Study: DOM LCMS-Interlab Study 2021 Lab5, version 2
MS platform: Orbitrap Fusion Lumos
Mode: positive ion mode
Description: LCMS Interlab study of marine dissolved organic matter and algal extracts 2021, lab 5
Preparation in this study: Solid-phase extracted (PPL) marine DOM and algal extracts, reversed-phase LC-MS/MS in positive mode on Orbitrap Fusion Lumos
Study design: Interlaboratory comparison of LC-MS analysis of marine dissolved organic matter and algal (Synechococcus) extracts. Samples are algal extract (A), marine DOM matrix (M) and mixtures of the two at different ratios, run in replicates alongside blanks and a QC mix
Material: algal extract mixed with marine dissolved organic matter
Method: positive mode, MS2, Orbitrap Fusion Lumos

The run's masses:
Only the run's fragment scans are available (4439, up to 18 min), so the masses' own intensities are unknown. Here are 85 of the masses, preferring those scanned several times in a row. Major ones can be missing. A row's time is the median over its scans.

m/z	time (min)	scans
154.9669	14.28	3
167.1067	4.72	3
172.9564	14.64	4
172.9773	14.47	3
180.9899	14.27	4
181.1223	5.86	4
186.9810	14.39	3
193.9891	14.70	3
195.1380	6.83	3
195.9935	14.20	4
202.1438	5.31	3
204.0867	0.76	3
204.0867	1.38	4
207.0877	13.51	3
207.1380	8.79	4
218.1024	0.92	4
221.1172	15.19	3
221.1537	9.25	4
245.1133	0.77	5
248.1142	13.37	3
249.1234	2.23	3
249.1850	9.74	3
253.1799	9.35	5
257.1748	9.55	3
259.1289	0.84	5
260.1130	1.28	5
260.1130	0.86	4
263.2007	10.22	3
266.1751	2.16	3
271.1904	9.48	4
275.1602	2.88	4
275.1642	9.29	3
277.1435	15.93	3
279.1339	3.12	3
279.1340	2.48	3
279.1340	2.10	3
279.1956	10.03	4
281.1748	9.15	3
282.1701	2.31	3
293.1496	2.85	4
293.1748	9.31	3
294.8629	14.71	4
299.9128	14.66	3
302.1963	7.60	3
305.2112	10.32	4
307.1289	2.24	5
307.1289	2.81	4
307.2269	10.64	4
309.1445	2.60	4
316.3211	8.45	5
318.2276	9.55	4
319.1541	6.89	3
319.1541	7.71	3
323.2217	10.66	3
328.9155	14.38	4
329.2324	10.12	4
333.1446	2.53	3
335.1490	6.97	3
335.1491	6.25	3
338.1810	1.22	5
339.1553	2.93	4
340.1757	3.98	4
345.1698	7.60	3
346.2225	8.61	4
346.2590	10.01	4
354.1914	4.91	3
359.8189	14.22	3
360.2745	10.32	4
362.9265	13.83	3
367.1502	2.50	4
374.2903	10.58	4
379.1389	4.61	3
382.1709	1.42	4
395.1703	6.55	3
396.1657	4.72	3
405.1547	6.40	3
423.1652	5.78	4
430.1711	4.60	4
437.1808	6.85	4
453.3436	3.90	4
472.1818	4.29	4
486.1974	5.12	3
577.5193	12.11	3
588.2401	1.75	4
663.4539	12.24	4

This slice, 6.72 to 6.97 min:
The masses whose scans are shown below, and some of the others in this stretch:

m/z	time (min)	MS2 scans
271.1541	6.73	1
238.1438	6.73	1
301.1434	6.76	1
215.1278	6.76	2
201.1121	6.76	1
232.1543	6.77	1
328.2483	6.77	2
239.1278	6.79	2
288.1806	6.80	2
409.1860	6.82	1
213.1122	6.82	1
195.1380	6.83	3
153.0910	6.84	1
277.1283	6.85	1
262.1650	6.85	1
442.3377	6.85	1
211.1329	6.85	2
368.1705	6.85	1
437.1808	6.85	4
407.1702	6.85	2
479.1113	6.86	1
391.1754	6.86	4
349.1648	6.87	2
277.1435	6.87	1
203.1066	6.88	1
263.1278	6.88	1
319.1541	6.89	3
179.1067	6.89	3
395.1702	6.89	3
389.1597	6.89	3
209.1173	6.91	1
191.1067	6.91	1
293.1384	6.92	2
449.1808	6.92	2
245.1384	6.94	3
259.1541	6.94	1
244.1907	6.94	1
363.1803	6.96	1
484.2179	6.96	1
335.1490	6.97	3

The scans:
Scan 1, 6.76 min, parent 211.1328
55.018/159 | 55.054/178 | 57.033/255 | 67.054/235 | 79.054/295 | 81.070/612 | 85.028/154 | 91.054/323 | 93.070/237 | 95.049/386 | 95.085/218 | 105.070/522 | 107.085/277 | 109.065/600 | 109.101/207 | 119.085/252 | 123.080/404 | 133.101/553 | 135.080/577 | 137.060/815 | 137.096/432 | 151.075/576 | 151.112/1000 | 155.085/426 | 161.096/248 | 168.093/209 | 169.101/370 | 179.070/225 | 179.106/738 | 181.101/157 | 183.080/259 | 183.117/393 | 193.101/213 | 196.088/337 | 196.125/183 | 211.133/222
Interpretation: Ion formula C12H19O3+; adduct and structure open.
Assigned peaks:
  55.018 C3H3O+ (loss of C9H16O2)
  55.054 C4H7+ (loss of C8H12O3)
  57.033 C3H5O+ (loss of C9H14O2)
  67.054 C5H7+ (loss of C7H12O3)
  79.054 C6H7+ (loss of C6H12O3)
  81.070 C6H9+ (loss of C6H10O3)
  85.028 C4H5O2+ (loss of C8H14O)
  91.054 C7H7+ (loss of C5H12O3)
  93.070 C7H9+ (loss of C5H10O3)
  95.049 C6H7O+ (loss of C6H12O2)
  95.085 C7H11+ (loss of C5H8O3)
  105.070 C8H9+ (loss of C4H10O3)
  107.085 C8H11+ (loss of C4H8O3)
  109.065 C7H9O+ (loss of C5H10O2)
  109.101 C8H13+ (loss of C4H6O3)
  119.085 C9H11+ (loss of C3H8O3)
  123.080 C8H11O+ (loss of C4H8O2)
  133.101 C10H13+ (loss of C2H6O3)
  135.080 C9H11O+ (loss of C3H8O2)
  137.060 C8H9O2+ (loss of C4H10O)
  137.096 C9H13O+ (loss of C3H6O2)
  151.075 C9H11O2+ (loss of C3H8O)
  151.112 C10H15O+ (loss of C2H4O2)
  161.096 C11H13O+
  179.106 C11H15O2+ (loss of CH4O)
  211.133 precursor

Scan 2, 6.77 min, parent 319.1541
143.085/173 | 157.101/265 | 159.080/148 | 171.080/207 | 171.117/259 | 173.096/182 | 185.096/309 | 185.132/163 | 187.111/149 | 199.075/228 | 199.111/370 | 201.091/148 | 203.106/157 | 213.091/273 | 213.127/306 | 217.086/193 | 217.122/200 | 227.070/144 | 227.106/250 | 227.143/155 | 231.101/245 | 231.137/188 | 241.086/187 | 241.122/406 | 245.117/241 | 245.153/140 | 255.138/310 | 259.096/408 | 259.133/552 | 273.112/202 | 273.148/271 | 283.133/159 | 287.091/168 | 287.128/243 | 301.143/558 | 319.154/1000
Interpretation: Ion formula C18H23O5+; adduct and structure open.
Assigned peaks:
  143.085 C11H11+ (loss of C7H12O5)
  157.101 C12H13+ (loss of C6H10O5)
  159.080 C11H11O+ (loss of C7H12O4)
  171.080 C12H11O+ (loss of C6H12O4)
  171.117 C13H15+ (loss of C5H8O5)
  173.096 C12H13O+ (loss of C6H10O4)
  185.096 C13H13O+ (loss of C5H10O4)
  185.132 C14H17+ (loss of C4H6O5)
  187.111 C13H15O+ (loss of C5H8O4)
  199.075 C13H11O2+ (loss of C5H12O3)
  199.111 C14H15O+ (loss of C4H8O4)
  201.091 C13H13O2+ (loss of C5H10O3)
  203.106 C13H15O2+ (loss of C5H8O3)
  213.091 C14H13O2+ (loss of C4H10O3)
  213.127 C15H17O+ (loss of C3H6O4)
  217.086 C13H13O3+ (loss of C5H10O2)
  217.122 C14H17O2+ (loss of C4H6O3)
  227.106 C15H15O2+ (loss of C3H8O3)
  227.143 C16H19O+ (loss of C2H4O4)
  231.101 C14H15O3+ (loss of C4H8O2)
  231.137 C15H19O2+ (loss of C3H4O3)
  241.086 C15H13O3+
  241.122 C16H17O2+ (loss of C2H6O3)
  245.117 C15H17O3+ (loss of C3H6O2)
  245.153 C16H21O2+ (loss of C2H2O3)
  255.138 C17H19O2+ (loss of CH2O2 + H2O)
  259.096 C15H15O4+ (loss of C3H8O)
  259.133 C16H19O3+ (loss of C2H4O2)
  273.112 C16H17O4+ (loss of C2H6O)
  273.148 C17H21O3+ (loss of CH2O2)
  283.133 C18H19O3+ (loss of 2 H2O)
  287.128 C17H19O4+ (loss of CH4O)
  301.143 C18H21O4+ (loss of H2O)
  319.154 precursor

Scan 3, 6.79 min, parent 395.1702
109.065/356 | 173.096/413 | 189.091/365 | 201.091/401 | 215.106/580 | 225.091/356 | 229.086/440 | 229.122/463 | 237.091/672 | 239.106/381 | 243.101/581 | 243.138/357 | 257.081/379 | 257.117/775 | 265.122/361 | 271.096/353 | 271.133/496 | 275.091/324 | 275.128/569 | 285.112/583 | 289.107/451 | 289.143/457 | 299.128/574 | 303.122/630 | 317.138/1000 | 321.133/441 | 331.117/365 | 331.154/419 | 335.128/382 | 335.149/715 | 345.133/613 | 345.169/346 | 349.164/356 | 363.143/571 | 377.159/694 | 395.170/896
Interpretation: Ion formula C20H27O8+; adduct and structure open.
Assigned peaks:
  109.065 C7H9O+
  173.096 C12H13O+
  189.091 C12H13O2+
  201.091 C13H13O2+ (loss of C7H14O6)
  215.106 C14H15O2+ (loss of C6H12O6)
  229.086 C14H13O3+ (loss of C6H14O5)
  229.122 C15H17O2+ (loss of C5H10O6)
  243.101 C15H15O3+ (loss of C5H12O5)
  243.138 C16H19O2+ (loss of C4H8O6)
  257.117 C16H17O3+ (loss of C4H10O5)
  265.122 C18H17O2+
  271.133 C17H19O3+ (loss of C3H8O5)
  275.091 C15H15O5+ (loss of C5H12O3)
  275.128 C16H19O4+ (loss of C4H8O4)
  285.112 C17H17O4+
  289.107 C16H17O5+ (loss of C4H10O3)
  289.143 C17H21O4+ (loss of C3H6O4)
  299.128 C18H19O4+
  303.122 C17H19O5+ (loss of C3H8O3)
  317.138 C18H21O5+ (loss of C2H6O3)
  321.133 C17H21O6+ (loss of C3H6O2)
  331.117 C18H19O6+
  331.154 C19H23O5+ (loss of CH2O2 + H2O)
  335.149 C18H23O6+ (loss of C2H4O2)
  345.133 C19H21O6+
  349.164 C19H25O6+ (loss of CH2O2)
  363.143 C19H23O7+ (loss of CH4O)
  377.159 C20H25O7+ (loss of H2O)
  395.170 precursor

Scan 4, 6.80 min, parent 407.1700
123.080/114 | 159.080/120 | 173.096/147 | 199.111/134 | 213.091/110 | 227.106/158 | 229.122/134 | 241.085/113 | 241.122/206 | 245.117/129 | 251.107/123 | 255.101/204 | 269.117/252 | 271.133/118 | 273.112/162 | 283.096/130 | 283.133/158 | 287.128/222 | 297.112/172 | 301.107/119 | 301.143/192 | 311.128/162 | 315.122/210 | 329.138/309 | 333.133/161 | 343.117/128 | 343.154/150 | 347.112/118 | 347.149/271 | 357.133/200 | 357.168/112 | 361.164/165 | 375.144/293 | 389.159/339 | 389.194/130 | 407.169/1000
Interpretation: Best ion formula, uncertain: C21H27O8+.
Assigned peaks:
  123.080 C8H11O+
  159.080 C11H11O+
  173.096 C12H13O+
  199.111 C14H15O+
  213.091 C14H13O2+ (loss of C7H14O6)
  227.106 C15H15O2+ (loss of C6H12O6)
  229.122 C15H17O2+ (loss of C6H10O6)
  241.085 C15H13O3+ (loss of C6H14O5)
  241.122 C16H17O2+ (loss of C5H10O6)
  245.117 C15H17O3+ (loss of C6H10O5)
  255.101 C16H15O3+ (loss of C5H12O5)
  269.117 C17H17O3+ (loss of C4H10O5)
  271.133 C17H19O3+ (loss of C4H8O5)
  273.112 C16H17O4+ (loss of C5H10O4)
  283.133 C18H19O3+ (loss of C3H8O5)
  287.128 C17H19O4+ (loss of C4H8O4)
  297.112 C18H17O4+
  301.107 C17H17O5+ (loss of C4H10O3)
  301.143 C18H21O4+ (loss of C3H6O4)
  311.128 C19H19O4+
  315.122 C18H19O5+ (loss of C3H8O3)
  329.138 C19H21O5+ (loss of C2H6O3)
  333.133 C18H21O6+ (loss of C3H6O2)
  343.117 C19H19O6+
  343.154 C20H23O5+ (loss of CH2O2 + H2O)
  347.112 C18H19O7+ (loss of C3H8O)
  347.149 C19H23O6+ (loss of C2H4O2)
  357.133 C20H21O6+
  361.164 C20H25O6+ (loss of CH2O2)
  375.144 C20H23O7+ (loss of CH4O)
  389.159 C21H25O7+ (loss of H2O)
  407.169 precursor

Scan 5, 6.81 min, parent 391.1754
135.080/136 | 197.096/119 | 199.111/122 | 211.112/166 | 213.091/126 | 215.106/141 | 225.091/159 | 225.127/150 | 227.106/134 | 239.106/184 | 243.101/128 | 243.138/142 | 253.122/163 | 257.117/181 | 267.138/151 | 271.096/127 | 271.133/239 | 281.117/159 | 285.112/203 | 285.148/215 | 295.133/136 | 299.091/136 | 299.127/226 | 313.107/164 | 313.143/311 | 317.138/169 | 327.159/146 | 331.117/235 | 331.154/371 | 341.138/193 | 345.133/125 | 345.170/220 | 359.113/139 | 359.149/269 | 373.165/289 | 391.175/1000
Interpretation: Ion formula C21H27O7+; adduct and structure open.
Assigned peaks:
  135.080 C9H11O+
  197.096 C14H13O+ (loss of C7H14O6)
  199.111 C14H15O+ (loss of C7H12O6)
  211.112 C15H15O+ (loss of C6H12O6)
  213.091 C14H13O2+ (loss of C7H14O5)
  215.106 C14H15O2+ (loss of C7H12O5)
  225.091 C15H13O2+ (loss of C6H14O5)
  225.127 C16H17O+ (loss of C5H10O6)
  227.106 C15H15O2+ (loss of C6H12O5)
  239.106 C16H15O2+ (loss of C5H12O5)
  243.101 C15H15O3+ (loss of C6H12O4)
  243.138 C16H19O2+ (loss of C5H8O5)
  253.122 C17H17O2+ (loss of C4H10O5)
  257.117 C16H17O3+ (loss of C5H10O4)
  267.138 C18H19O2+ (loss of C3H8O5)
  271.096 C16H15O4+ (loss of C5H12O3)
  271.133 C17H19O3+ (loss of C4H8O4)
  281.117 C18H17O3+
  285.112 C17H17O4+ (loss of C4H10O3)
  285.148 C18H21O3+ (loss of C3H6O4)
  295.133 C19H19O3+
  299.127 C18H19O4+ (loss of C3H8O3)
  313.107 C18H17O5+
  313.143 C19H21O4+ (loss of C2H6O3)
  317.138 C18H21O5+ (loss of C3H6O2)
  327.159 C20H23O4+ (loss of CH2O2 + H2O)
  331.117 C18H19O6+ (loss of C3H8O)
  331.154 C19H23O5+ (loss of C2H4O2)
  341.138 C20H21O5+
  345.133 C19H21O6+ (loss of C2H6O)
  345.170 C20H25O5+ (loss of CH2O2)
  359.149 C20H23O6+ (loss of CH4O)
  373.165 C21H25O6+ (loss of H2O)
  391.175 precursor

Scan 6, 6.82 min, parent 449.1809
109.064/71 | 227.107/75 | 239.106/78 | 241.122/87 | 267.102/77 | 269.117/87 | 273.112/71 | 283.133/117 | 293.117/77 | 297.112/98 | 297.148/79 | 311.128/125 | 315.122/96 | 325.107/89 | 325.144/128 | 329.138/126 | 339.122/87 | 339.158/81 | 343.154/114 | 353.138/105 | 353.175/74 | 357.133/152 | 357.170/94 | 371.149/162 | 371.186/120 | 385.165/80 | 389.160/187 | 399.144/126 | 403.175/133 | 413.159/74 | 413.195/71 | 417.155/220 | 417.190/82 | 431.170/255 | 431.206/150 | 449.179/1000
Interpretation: Ion formula C23H29O9+; adduct and structure open.
Assigned peaks:
  109.064 C7H9O+
  227.107 C15H15O2+
  239.106 C16H15O2+
  241.122 C16H17O2+
  267.102 C17H15O3+ (loss of C6H14O6)
  269.117 C17H17O3+ (loss of C6H12O6)
  273.112 C16H17O4+ (loss of C7H12O5)
  283.133 C18H19O3+ (loss of C5H10O6)
  297.112 C18H17O4+ (loss of C5H12O5)
  297.148 C19H21O3+ (loss of C4H8O6)
  311.128 C19H19O4+ (loss of C4H10O5)
  315.122 C18H19O5+ (loss of C5H10O4)
  329.138 C19H21O5+ (loss of C4H8O4)
  339.122 C20H19O5+
  339.158 C21H23O4+ (loss of C2H6O5)
  343.154 C20H23O5+ (loss of C3H6O4)
  353.138 C21H21O5+
  353.175 C22H25O4+ (loss of CH4O5)
  357.133 C20H21O6+ (loss of C3H8O3)
  371.149 C21H23O6+ (loss of C2H6O3)
  385.165 C22H25O6+ (loss of CH2O2 + H2O)
  399.144 C22H23O7+
  403.175 C22H27O7+ (loss of CH2O2)
  413.159 C23H25O7+ (loss of 2 H2O)
  431.170 C23H27O8+ (loss of H2O)
  449.179 precursor

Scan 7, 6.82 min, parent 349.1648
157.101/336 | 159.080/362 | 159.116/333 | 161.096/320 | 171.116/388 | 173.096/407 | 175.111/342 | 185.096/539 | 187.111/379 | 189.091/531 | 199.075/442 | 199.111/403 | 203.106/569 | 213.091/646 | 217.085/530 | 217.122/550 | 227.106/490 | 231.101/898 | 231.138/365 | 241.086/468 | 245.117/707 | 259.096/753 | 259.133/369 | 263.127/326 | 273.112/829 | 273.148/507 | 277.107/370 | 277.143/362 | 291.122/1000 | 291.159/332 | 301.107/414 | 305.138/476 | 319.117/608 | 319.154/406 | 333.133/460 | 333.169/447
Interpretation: Ion formula C19H25O6+; adduct and structure open.
Assigned peaks:
  157.101 C12H13+ (loss of C7H12O6)
  159.080 C11H11O+ (loss of C8H14O5)
  159.116 C12H15+ (loss of C7H10O6)
  161.096 C11H13O+ (loss of C8H12O5)
  171.116 C13H15+ (loss of C6H10O6)
  173.096 C12H13O+ (loss of C7H12O5)
  175.111 C12H15O+ (loss of C7H10O5)
  185.096 C13H13O+ (loss of C6H12O5)
  187.111 C13H15O+ (loss of C6H10O5)
  189.091 C12H13O2+ (loss of C7H12O4)
  199.075 C13H11O2+ (loss of C6H14O4)
  199.111 C14H15O+ (loss of C5H10O5)
  203.106 C13H15O2+ (loss of C6H10O4)
  213.091 C14H13O2+ (loss of C5H12O4)
  217.085 C13H13O3+ (loss of C6H12O3)
  217.122 C14H17O2+ (loss of C5H8O4)
  227.106 C15H15O2+ (loss of C4H10O4)
  231.101 C14H15O3+ (loss of C5H10O3)
  231.138 C15H19O2+ (loss of C4H6O4)
  245.117 C15H17O3+ (loss of C4H8O3)
  259.096 C15H15O4+ (loss of C4H10O2)
  259.133 C16H19O3+ (loss of C3H6O3)
  263.127 C15H19O4+ (loss of C4H6O2)
  273.112 C16H17O4+ (loss of C3H8O2)
  273.148 C17H21O3+ (loss of C2H4O3)
  277.107 C15H17O5+ (loss of C4H8O)
  277.143 C16H21O4+ (loss of C3H4O2)
  291.122 C16H19O5+ (loss of C3H6O)
  291.159 C17H23O4+ (loss of C2H2O2)
  301.107 C17H17O5+
  305.138 C17H21O5+ (loss of C2H4O)
  319.117 C17H19O6+ (loss of C2H6)
  319.154 C18H23O5+ (loss of CH2O)
  333.133 C18H21O6+ (loss of CH4)

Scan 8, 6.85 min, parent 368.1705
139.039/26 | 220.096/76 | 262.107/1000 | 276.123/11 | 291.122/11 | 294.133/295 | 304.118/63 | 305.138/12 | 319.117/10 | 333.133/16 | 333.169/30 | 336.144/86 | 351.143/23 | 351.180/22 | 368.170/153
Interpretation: Ion formula C18H26NO7+; adduct and structure open.
Assigned peaks:
  220.096 C12H14NO3+ (loss of C6H12O4)
  262.107 C14H16NO4+ (loss of C4H10O3)
  294.133 C15H20NO5+ (loss of C3H6O2)
  304.118 C16H18NO5+
  336.144 C17H22NO6+ (loss of CH4O)
  368.170 precursor

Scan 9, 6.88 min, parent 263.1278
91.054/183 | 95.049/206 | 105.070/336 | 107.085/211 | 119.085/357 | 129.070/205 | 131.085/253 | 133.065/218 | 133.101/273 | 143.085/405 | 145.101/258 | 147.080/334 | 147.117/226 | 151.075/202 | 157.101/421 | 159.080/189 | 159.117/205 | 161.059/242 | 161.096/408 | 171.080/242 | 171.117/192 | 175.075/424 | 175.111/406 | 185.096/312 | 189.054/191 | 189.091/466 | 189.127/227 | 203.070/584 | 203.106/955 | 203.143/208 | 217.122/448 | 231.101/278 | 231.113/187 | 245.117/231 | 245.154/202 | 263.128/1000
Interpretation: Ion formula C15H19O4+; adduct and structure open.
Assigned peaks:
  91.054 C7H7+ (loss of C8H12O4)
  95.049 C6H7O+ (loss of C9H12O3)
  105.070 C8H9+ (loss of C7H10O4)
  107.085 C8H11+ (loss of C7H8O4)
  119.085 C9H11+ (loss of C6H8O4)
  129.070 C10H9+ (loss of C5H10O4)
  131.085 C10H11+ (loss of C5H8O4)
  133.065 C9H9O+ (loss of C6H10O3)
  133.101 C10H13+ (loss of C5H6O4)
  143.085 C11H11+ (loss of C4H8O4)
  145.101 C11H13+ (loss of C4H6O4)
  147.080 C10H11O+ (loss of C5H8O3)
  147.117 C11H15+ (loss of C4H4O4)
  151.075 C9H11O2+ (loss of C6H8O2)
  157.101 C12H13+ (loss of C3H6O4)
  159.080 C11H11O+ (loss of C4H8O3)
  159.117 C12H15+ (loss of C3H4O4)
  161.059 C10H9O2+ (loss of C5H10O2)
  161.096 C11H13O+ (loss of C4H6O3)
  171.080 C12H11O+ (loss of C3H8O3)
  171.117 C13H15+ (loss of C2H4O4)
  175.075 C11H11O2+ (loss of C4H8O2)
  175.111 C12H15O+ (loss of C3H4O3)
  185.096 C13H13O+ (loss of C2H6O3)
  189.054 C11H9O3+ (loss of C4H10O)
  189.091 C12H13O2+ (loss of C3H6O2)
  189.127 C13H17O+ (loss of C2H2O3)
  203.070 C12H11O3+ (loss of C3H8O)
  203.106 C13H15O2+ (loss of C2H4O2)
  217.122 C14H17O2+ (loss of CH2O2)
  231.101 C14H15O3+ (loss of CH4O)
  245.117 C15H17O3+ (loss of H2O)
  263.128 precursor

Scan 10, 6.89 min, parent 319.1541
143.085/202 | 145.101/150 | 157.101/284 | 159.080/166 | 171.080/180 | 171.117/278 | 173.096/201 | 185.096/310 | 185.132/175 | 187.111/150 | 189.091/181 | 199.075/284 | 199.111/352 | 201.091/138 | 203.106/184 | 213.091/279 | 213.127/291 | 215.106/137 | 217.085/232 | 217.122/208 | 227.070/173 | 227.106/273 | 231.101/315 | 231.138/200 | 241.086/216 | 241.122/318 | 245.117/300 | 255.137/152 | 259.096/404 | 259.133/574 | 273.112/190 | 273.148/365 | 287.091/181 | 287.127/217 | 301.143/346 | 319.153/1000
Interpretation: Ion formula C18H23O5+; adduct and structure open.
Assigned peaks:
  143.085 C11H11+ (loss of C7H12O5)
  145.101 C11H13+ (loss of C7H10O5)
  157.101 C12H13+ (loss of C6H10O5)
  159.080 C11H11O+ (loss of C7H12O4)
  171.080 C12H11O+ (loss of C6H12O4)
  171.117 C13H15+ (loss of C5H8O5)
  173.096 C12H13O+ (loss of C6H10O4)
  185.096 C13H13O+ (loss of C5H10O4)
  185.132 C14H17+ (loss of C4H6O5)
  187.111 C13H15O+ (loss of C5H8O4)
  189.091 C12H13O2+ (loss of C6H10O3)
  199.075 C13H11O2+ (loss of C5H12O3)
  199.111 C14H15O+ (loss of C4H8O4)
  201.091 C13H13O2+ (loss of C5H10O3)
  203.106 C13H15O2+ (loss of C5H8O3)
  213.091 C14H13O2+ (loss of C4H10O3)
  213.127 C15H17O+ (loss of C3H6O4)
  215.106 C14H15O2+ (loss of C4H8O3)
  217.085 C13H13O3+ (loss of C5H10O2)
  217.122 C14H17O2+ (loss of C4H6O3)
  227.106 C15H15O2+ (loss of C3H8O3)
  231.101 C14H15O3+ (loss of C4H8O2)
  231.138 C15H19O2+ (loss of C3H4O3)
  241.086 C15H13O3+
  241.122 C16H17O2+ (loss of C2H6O3)
  245.117 C15H17O3+ (loss of C3H6O2)
  255.137 C17H19O2+ (loss of CH2O2 + H2O)
  259.096 C15H15O4+ (loss of C3H8O)
  259.133 C16H19O3+ (loss of C2H4O2)
  273.112 C16H17O4+ (loss of C2H6O)
  273.148 C17H21O3+ (loss of CH2O2)
  287.127 C17H19O4+ (loss of CH4O)
  301.143 C18H21O4+ (loss of H2O)
  319.153 precursor

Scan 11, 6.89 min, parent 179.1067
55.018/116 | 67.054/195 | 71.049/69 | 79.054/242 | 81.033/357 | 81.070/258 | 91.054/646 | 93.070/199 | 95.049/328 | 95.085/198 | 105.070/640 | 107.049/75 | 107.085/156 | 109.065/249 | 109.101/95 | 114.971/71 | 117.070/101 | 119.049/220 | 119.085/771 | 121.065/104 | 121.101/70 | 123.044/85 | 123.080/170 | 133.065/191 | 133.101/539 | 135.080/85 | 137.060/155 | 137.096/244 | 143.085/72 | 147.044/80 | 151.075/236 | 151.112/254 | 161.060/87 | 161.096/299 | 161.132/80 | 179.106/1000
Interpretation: Ion formula C11H15O2+; adduct and structure open.
Assigned peaks:
  55.018 C3H3O+ (loss of C8H12O)
  67.054 C5H7+ (loss of C6H8O2)
  71.049 C4H7O+ (loss of C7H8O)
  79.054 C6H7+ (loss of C5H8O2)
  81.033 C5H5O+ (loss of C6H10O)
  81.070 C6H9+ (loss of C5H6O2)
  91.054 C7H7+ (loss of C4H8O2)
  93.070 C7H9+ (loss of C4H6O2)
  95.049 C6H7O+ (loss of C5H8O)
  95.085 C7H11+ (loss of C4H4O2)
  105.070 C8H9+ (loss of C3H6O2)
  107.049 C7H7O+ (loss of C4H8O)
  107.085 C8H11+ (loss of C3H4O2)
  109.065 C7H9O+ (loss of C4H6O)
  109.101 C8H13+ (loss of C3H2O2)
  117.070 C9H9+ (loss of C2H6O2)
  119.049 C8H7O+ (loss of C3H8O)
  119.085 C9H11+ (loss of C2H4O2)
  121.065 C8H9O+ (loss of C3H6O)
  121.101 C9H13+ (loss of C2H2O2)
  123.044 C7H7O2+ (loss of C4H8)
  123.080 C8H11O+ (loss of C3H4O)
  133.065 C9H9O+ (loss of C2H6O)
  133.101 C10H13+ (loss of CH2O2)
  135.080 C9H11O+ (loss of C2H4O)
  137.060 C8H9O2+ (loss of C3H6)
  137.096 C9H13O+ (loss of C2H2O)
  143.085 C11H11+ (loss of 2 H2O)
  151.075 C9H11O2+ (loss of C2H4)
  151.112 C10H15O+ (loss of CO)
  161.096 C11H13O+ (loss of H2O)
  179.106 precursor

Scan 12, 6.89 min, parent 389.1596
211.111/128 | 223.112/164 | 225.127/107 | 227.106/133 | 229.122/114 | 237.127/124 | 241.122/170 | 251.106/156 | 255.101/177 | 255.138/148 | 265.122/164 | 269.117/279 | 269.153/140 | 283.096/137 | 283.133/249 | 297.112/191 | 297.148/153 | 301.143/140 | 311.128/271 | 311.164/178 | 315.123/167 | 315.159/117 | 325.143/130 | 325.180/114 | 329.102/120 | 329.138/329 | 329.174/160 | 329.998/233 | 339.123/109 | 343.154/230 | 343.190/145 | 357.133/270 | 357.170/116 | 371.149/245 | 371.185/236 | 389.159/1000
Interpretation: Ion formula C21H25O7+; adduct and structure open.
Assigned peaks:
  211.111 C15H15O+ (loss of C6H10O6)
  223.112 C16H15O+ (loss of C5H10O6)
  225.127 C16H17O+ (loss of C5H8O6)
  227.106 C15H15O2+ (loss of C6H10O5)
  229.122 C15H17O2+ (loss of C6H8O5)
  237.127 C17H17O+ (loss of C4H8O6)
  241.122 C16H17O2+ (loss of C5H8O5)
  251.106 C17H15O2+ (loss of C4H10O5)
  255.101 C16H15O3+ (loss of C5H10O4)
  255.138 C17H19O2+ (loss of C4H6O5)
  265.122 C18H17O2+ (loss of C3H8O5)
  269.117 C17H17O3+ (loss of C4H8O4)
  269.153 C18H21O2+ (loss of C3H4O5)
  283.096 C17H15O4+ (loss of C4H10O3)
  283.133 C18H19O3+ (loss of C3H6O4)
  297.112 C18H17O4+ (loss of C3H8O3)
  297.148 C19H21O3+ (loss of C2H4O4)
  301.143 C18H21O4+ (loss of C3H4O3)
  311.128 C19H19O4+ (loss of C2H6O3)
  311.164 C20H23O3+ (loss of CH2O4)
  315.123 C18H19O5+ (loss of C3H6O2)
  315.159 C19H23O4+ (loss of C2H2O3)
  325.143 C20H21O4+ (loss of CH2O2 + H2O)
  329.102 C18H17O6+ (loss of C3H8O)
  329.138 C19H21O5+ (loss of C2H4O2)
  339.123 C20H19O5+
  343.154 C20H23O5+ (loss of CH2O2)
  357.133 C20H21O6+ (loss of CH4O)
  371.149 C21H23O6+ (loss of H2O)
  389.159 precursor

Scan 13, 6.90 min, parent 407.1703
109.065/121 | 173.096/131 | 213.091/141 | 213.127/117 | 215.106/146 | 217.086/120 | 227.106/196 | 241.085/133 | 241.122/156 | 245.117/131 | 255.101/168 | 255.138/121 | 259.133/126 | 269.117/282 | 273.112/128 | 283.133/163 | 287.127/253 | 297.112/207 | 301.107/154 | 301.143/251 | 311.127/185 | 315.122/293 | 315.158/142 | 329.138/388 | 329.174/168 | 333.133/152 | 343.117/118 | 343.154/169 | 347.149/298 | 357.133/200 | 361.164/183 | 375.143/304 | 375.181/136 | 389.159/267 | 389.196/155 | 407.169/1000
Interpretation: Ion formula C21H27O8+; adduct and structure open.
Assigned peaks:
  109.065 C7H9O+
  173.096 C12H13O+
  213.091 C14H13O2+ (loss of C7H14O6)
  213.127 C15H17O+ (loss of C6H10O7)
  215.106 C14H15O2+ (loss of C7H12O6)
  217.086 C13H13O3+ (loss of C8H14O5)
  227.106 C15H15O2+ (loss of C6H12O6)
  241.085 C15H13O3+ (loss of C6H14O5)
  241.122 C16H17O2+ (loss of C5H10O6)
  245.117 C15H17O3+ (loss of C6H10O5)
  255.101 C16H15O3+ (loss of C5H12O5)
  255.138 C17H19O2+ (loss of C4H8O6)
  259.133 C16H19O3+ (loss of C5H8O5)
  269.117 C17H17O3+ (loss of C4H10O5)
  273.112 C16H17O4+ (loss of C5H10O4)
  283.133 C18H19O3+ (loss of C3H8O5)
  287.127 C17H19O4+ (loss of C4H8O4)
  297.112 C18H17O4+
  301.107 C17H17O5+ (loss of C4H10O3)
  301.143 C18H21O4+ (loss of C3H6O4)
  311.127 C19H19O4+
  315.122 C18H19O5+ (loss of C3H8O3)
  315.158 C19H23O4+ (loss of C2H4O4)
  329.138 C19H21O5+ (loss of C2H6O3)
  329.174 C20H25O4+ (loss of CH2O4)
  333.133 C18H21O6+ (loss of C3H6O2)
  343.117 C19H19O6+
  343.154 C20H23O5+ (loss of CH2O2 + H2O)
  347.149 C19H23O6+ (loss of C2H4O2)
  357.133 C20H21O6+
  361.164 C20H25O6+ (loss of CH2O2)
  375.143 C20H23O7+ (loss of CH4O)
  389.159 C21H25O7+ (loss of H2O)
  407.169 precursor

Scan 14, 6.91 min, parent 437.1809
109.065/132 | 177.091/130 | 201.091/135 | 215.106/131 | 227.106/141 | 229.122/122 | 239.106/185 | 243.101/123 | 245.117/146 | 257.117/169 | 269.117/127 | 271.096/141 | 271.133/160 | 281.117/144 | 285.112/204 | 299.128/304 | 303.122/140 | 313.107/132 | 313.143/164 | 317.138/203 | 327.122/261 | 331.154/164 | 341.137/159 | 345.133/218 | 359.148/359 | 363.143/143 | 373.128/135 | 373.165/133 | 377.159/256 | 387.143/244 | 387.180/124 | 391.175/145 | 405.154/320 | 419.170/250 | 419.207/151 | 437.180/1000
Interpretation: Likely formula C22H28O9 ([M+H]+, ion C22H29O9+).
Assigned peaks:
  109.065 C7H9O+
  177.091 C11H13O2+
  201.091 C13H13O2+
  215.106 C14H15O2+
  227.106 C15H15O2+
  229.122 C15H17O2+
  239.106 C16H15O2+ (loss of C6H14O7)
  243.101 C15H15O3+ (loss of C7H14O6)
  245.117 C15H17O3+ (loss of C7H12O6)
  257.117 C16H17O3+ (loss of C6H12O6)
  269.117 C17H17O3+ (loss of C5H12O6)
  271.096 C16H15O4+ (loss of C6H14O5)
  271.133 C17H19O3+ (loss of C5H10O6)
  285.112 C17H17O4+ (loss of C5H12O5)
  299.128 C18H19O4+ (loss of C4H10O5)
  303.122 C17H19O5+ (loss of C5H10O4)
  313.143 C19H21O4+ (loss of C3H8O5)
  317.138 C18H21O5+ (loss of C4H8O4)
  327.122 C19H19O5+
  331.154 C19H23O5+ (loss of C3H6O4)
  341.137 C20H21O5+
  345.133 C19H21O6+ (loss of C3H8O3)
  359.148 C20H23O6+ (loss of C2H6O3)
  363.143 C19H23O7+ (loss of C3H6O2)
  373.128 C20H21O7+
  373.165 C21H25O6+ (loss of CH2O2 + H2O)
  377.159 C20H25O7+ (loss of C2H4O2)
  387.143 C21H23O7+
  391.175 C21H27O7+ (loss of CH2O2)
  405.154 C21H25O8+ (loss of CH4O)
  419.170 C22H27O8+ (loss of H2O)
  437.180 precursor

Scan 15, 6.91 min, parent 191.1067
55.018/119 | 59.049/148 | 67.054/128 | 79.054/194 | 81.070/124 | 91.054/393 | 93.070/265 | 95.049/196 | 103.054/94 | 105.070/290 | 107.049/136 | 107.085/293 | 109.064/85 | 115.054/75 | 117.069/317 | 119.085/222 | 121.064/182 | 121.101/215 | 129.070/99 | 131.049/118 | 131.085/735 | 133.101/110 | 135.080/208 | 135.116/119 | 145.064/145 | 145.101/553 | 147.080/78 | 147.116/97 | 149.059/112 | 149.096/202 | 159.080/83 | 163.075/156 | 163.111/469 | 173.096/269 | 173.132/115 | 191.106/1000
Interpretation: Ion formula C12H15O2+; adduct and structure open.
Assigned peaks:
  55.018 C3H3O+ (loss of C9H12O)
  59.049 C3H7O+ (loss of C9H8O)
  67.054 C5H7+ (loss of C7H8O2)
  79.054 C6H7+ (loss of C6H8O2)
  81.070 C6H9+ (loss of C6H6O2)
  91.054 C7H7+ (loss of C5H8O2)
  93.070 C7H9+ (loss of C5H6O2)
  95.049 C6H7O+ (loss of C6H8O)
  103.054 C8H7+ (loss of C4H8O2)
  105.070 C8H9+ (loss of C4H6O2)
  107.049 C7H7O+ (loss of C5H8O)
  107.085 C8H11+ (loss of C4H4O2)
  109.064 C7H9O+ (loss of C5H6O)
  115.054 C9H7+ (loss of C3H8O2)
  117.069 C9H9+ (loss of C3H6O2)
  119.085 C9H11+ (loss of C3H4O2)
  121.064 C8H9O+ (loss of C4H6O)
  121.101 C9H13+ (loss of C3H2O2)
  129.070 C10H9+ (loss of C2H6O2)
  131.049 C9H7O+ (loss of C3H8O)
  131.085 C10H11+ (loss of C2H4O2)
  133.101 C10H13+ (loss of C2H2O2)
  135.080 C9H11O+ (loss of C3H4O)
  135.116 C10H15+ (loss of C2O2)
  145.064 C10H9O+ (loss of C2H6O)
  145.101 C11H13+ (loss of CH2O2)
  147.080 C10H11O+ (loss of C2H4O)
  147.116 C11H15+ (loss of CO2)
  149.059 C9H9O2+ (loss of C3H6)
  149.096 C10H13O+ (loss of C2H2O)
  159.080 C11H11O+ (loss of CH4O)
  163.075 C10H11O2+ (loss of C2H4)
  163.111 C11H15O+ (loss of CO)
  173.096 C12H13O+ (loss of H2O)
  191.106 precursor

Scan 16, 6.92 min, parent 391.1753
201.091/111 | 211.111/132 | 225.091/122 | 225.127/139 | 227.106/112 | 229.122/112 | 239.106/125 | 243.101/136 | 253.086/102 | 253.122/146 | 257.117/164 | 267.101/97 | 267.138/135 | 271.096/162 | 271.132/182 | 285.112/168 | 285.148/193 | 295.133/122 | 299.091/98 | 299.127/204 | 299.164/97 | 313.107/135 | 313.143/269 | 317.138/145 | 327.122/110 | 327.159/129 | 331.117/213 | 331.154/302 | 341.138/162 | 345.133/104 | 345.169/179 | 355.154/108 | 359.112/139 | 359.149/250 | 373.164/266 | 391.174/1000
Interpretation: Ion formula C21H27O7+; adduct and structure open.
Assigned peaks:
  201.091 C13H13O2+ (loss of C8H14O5)
  211.111 C15H15O+ (loss of C6H12O6)
  225.091 C15H13O2+ (loss of C6H14O5)
  225.127 C16H17O+ (loss of C5H10O6)
  227.106 C15H15O2+ (loss of C6H12O5)
  229.122 C15H17O2+ (loss of C6H10O5)
  239.106 C16H15O2+ (loss of C5H12O5)
  243.101 C15H15O3+ (loss of C6H12O4)
  253.122 C17H17O2+ (loss of C4H10O5)
  257.117 C16H17O3+ (loss of C5H10O4)
  267.138 C18H19O2+ (loss of C3H8O5)
  271.096 C16H15O4+ (loss of C5H12O3)
  271.132 C17H19O3+ (loss of C4H8O4)
  285.112 C17H17O4+ (loss of C4H10O3)
  285.148 C18H21O3+ (loss of C3H6O4)
  295.133 C19H19O3+
  299.127 C18H19O4+ (loss of C3H8O3)
  299.164 C19H23O3+ (loss of C2H4O4)
  313.107 C18H17O5+
  313.143 C19H21O4+ (loss of C2H6O3)
  317.138 C18H21O5+ (loss of C3H6O2)
  327.122 C19H19O5+
  327.159 C20H23O4+ (loss of CH2O2 + H2O)
  331.117 C18H19O6+ (loss of C3H8O)
  331.154 C19H23O5+ (loss of C2H4O2)
  341.138 C20H21O5+
  345.133 C19H21O6+ (loss of C2H6O)
  345.169 C20H25O5+ (loss of CH2O2)
  355.154 C21H23O5+ (loss of 2 H2O)
  359.149 C20H23O6+ (loss of CH4O)
  373.164 C21H25O6+ (loss of H2O)
  391.174 precursor

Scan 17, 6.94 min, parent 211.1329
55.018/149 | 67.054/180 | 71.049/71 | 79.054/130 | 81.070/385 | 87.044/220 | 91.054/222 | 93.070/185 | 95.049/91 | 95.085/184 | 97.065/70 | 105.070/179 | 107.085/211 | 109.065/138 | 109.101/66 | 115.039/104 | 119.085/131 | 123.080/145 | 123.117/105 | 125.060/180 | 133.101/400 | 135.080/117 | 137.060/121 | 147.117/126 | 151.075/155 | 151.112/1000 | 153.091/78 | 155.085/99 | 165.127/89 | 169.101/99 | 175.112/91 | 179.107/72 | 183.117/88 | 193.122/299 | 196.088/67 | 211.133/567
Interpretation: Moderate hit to Jasmonic acid, C(=CCC1C(=O)CCC1CC(=O)O)CC; C12H18O3 as [M+H]+. The formula is firmer than the structure. (Fatty Acyls).
Assigned peaks:
  67.054 C5H7+ (loss of C7H12O3)
  71.049 C4H7O+ (loss of C8H12O2)
  79.054 C6H7+ (loss of C6H12O3)
  81.070 C6H9+ (loss of C6H10O3)
  91.054 C7H7+ (loss of C5H12O3)
  93.070 C7H9+ (loss of C5H10O3)
  95.049 C6H7O+ (loss of C6H12O2)
  95.085 C7H11+ (loss of C5H8O3)
  97.065 C6H9O+ (loss of C6H10O2)
  105.070 C8H9+ (loss of C4H10O3)
  107.085 C8H11+ (loss of C4H8O3)
  109.065 C7H9O+ (loss of C5H10O2)
  109.101 C8H13+ (loss of C4H6O3)
  119.085 C9H11+ (loss of C3H8O3)
  123.080 C8H11O+ (loss of C4H8O2)
  123.117 C9H15+ (loss of C3H4O3)
  125.060 C7H9O2+ (loss of C5H10O)
  133.101 C10H13+ (loss of C2H6O3)
  137.060 C8H9O2+ (loss of C4H10O)
  147.117 C11H15+ (loss of CH2O2 + H2O)
  151.075 C9H11O2+ (loss of C3H8O)
  151.112 C10H15O+ (loss of C2H4O2)
  165.127 C11H17O+ (loss of CH2O2)
  175.112 C12H15O+ (loss of 2 H2O)
  193.122 C12H17O2+ (loss of H2O)
  211.133 precursor

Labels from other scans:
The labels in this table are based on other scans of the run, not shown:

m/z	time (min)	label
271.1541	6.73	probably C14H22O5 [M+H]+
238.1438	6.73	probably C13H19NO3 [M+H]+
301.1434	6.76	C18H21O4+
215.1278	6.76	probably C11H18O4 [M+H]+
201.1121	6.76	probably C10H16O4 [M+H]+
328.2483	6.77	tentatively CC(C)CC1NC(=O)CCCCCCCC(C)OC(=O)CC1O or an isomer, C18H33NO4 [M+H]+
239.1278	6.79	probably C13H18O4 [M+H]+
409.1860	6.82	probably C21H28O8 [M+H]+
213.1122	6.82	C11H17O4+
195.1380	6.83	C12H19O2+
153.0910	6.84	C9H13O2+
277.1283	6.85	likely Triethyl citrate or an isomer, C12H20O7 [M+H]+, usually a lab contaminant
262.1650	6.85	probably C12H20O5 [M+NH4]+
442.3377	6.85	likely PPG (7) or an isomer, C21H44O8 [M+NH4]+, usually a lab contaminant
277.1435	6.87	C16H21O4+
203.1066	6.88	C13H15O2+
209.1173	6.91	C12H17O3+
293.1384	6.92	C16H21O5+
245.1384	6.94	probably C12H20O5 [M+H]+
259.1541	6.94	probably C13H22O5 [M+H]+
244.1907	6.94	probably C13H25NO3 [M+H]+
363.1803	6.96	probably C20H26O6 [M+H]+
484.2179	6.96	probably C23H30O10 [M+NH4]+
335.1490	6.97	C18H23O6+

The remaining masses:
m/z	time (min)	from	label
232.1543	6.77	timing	probably [M+NH4]+ of the molecule that gives 215.1278 (C11H18O4)
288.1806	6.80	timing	probably [M+NH4]+ of the molecule that gives 271.1541 (C14H22O5)
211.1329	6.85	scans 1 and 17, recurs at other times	tentatively Jasmonic acid or an isomer, C12H18O3 [M+H]+ (perhaps background, or a peak's tail)
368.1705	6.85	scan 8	C18H26NO7+
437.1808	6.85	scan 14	probably C22H28O9 [M+H]+
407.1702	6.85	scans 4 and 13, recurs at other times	tentatively C21H27O8+ (perhaps background, or a peak's tail)
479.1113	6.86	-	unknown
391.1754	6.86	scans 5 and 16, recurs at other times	C21H27O7+ (perhaps background, or a peak's tail)
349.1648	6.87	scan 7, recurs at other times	C19H25O6+ (perhaps background, or a peak's tail)
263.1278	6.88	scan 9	C15H19O4+
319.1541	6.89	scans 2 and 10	C18H23O5+
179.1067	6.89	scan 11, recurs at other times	C11H15O2+ (perhaps background, or a peak's tail)
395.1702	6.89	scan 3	C20H27O8+
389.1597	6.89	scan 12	C21H25O7+
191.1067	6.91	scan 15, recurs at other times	C12H15O2+ (perhaps background, or a peak's tail)
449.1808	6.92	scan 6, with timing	probably [M+H-H2O]+ of the molecule that gives 484.2179 (C23H30O10)

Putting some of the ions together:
- At 6.73 min, 2 masses probably come from one molecule, C14H22O5: 271.1541 [M+H]+ and 288.1806 [M+NH4]+.
- At 6.76 min, 2 masses probably come from one molecule, C11H18O4: 215.1278 [M+H]+ and 232.1543 [M+NH4]+.
- At 6.96 min, 2 masses probably come from one molecule, C23H30O10: 484.2179 [M+NH4]+ and 449.1808 [M+H-H2O]+.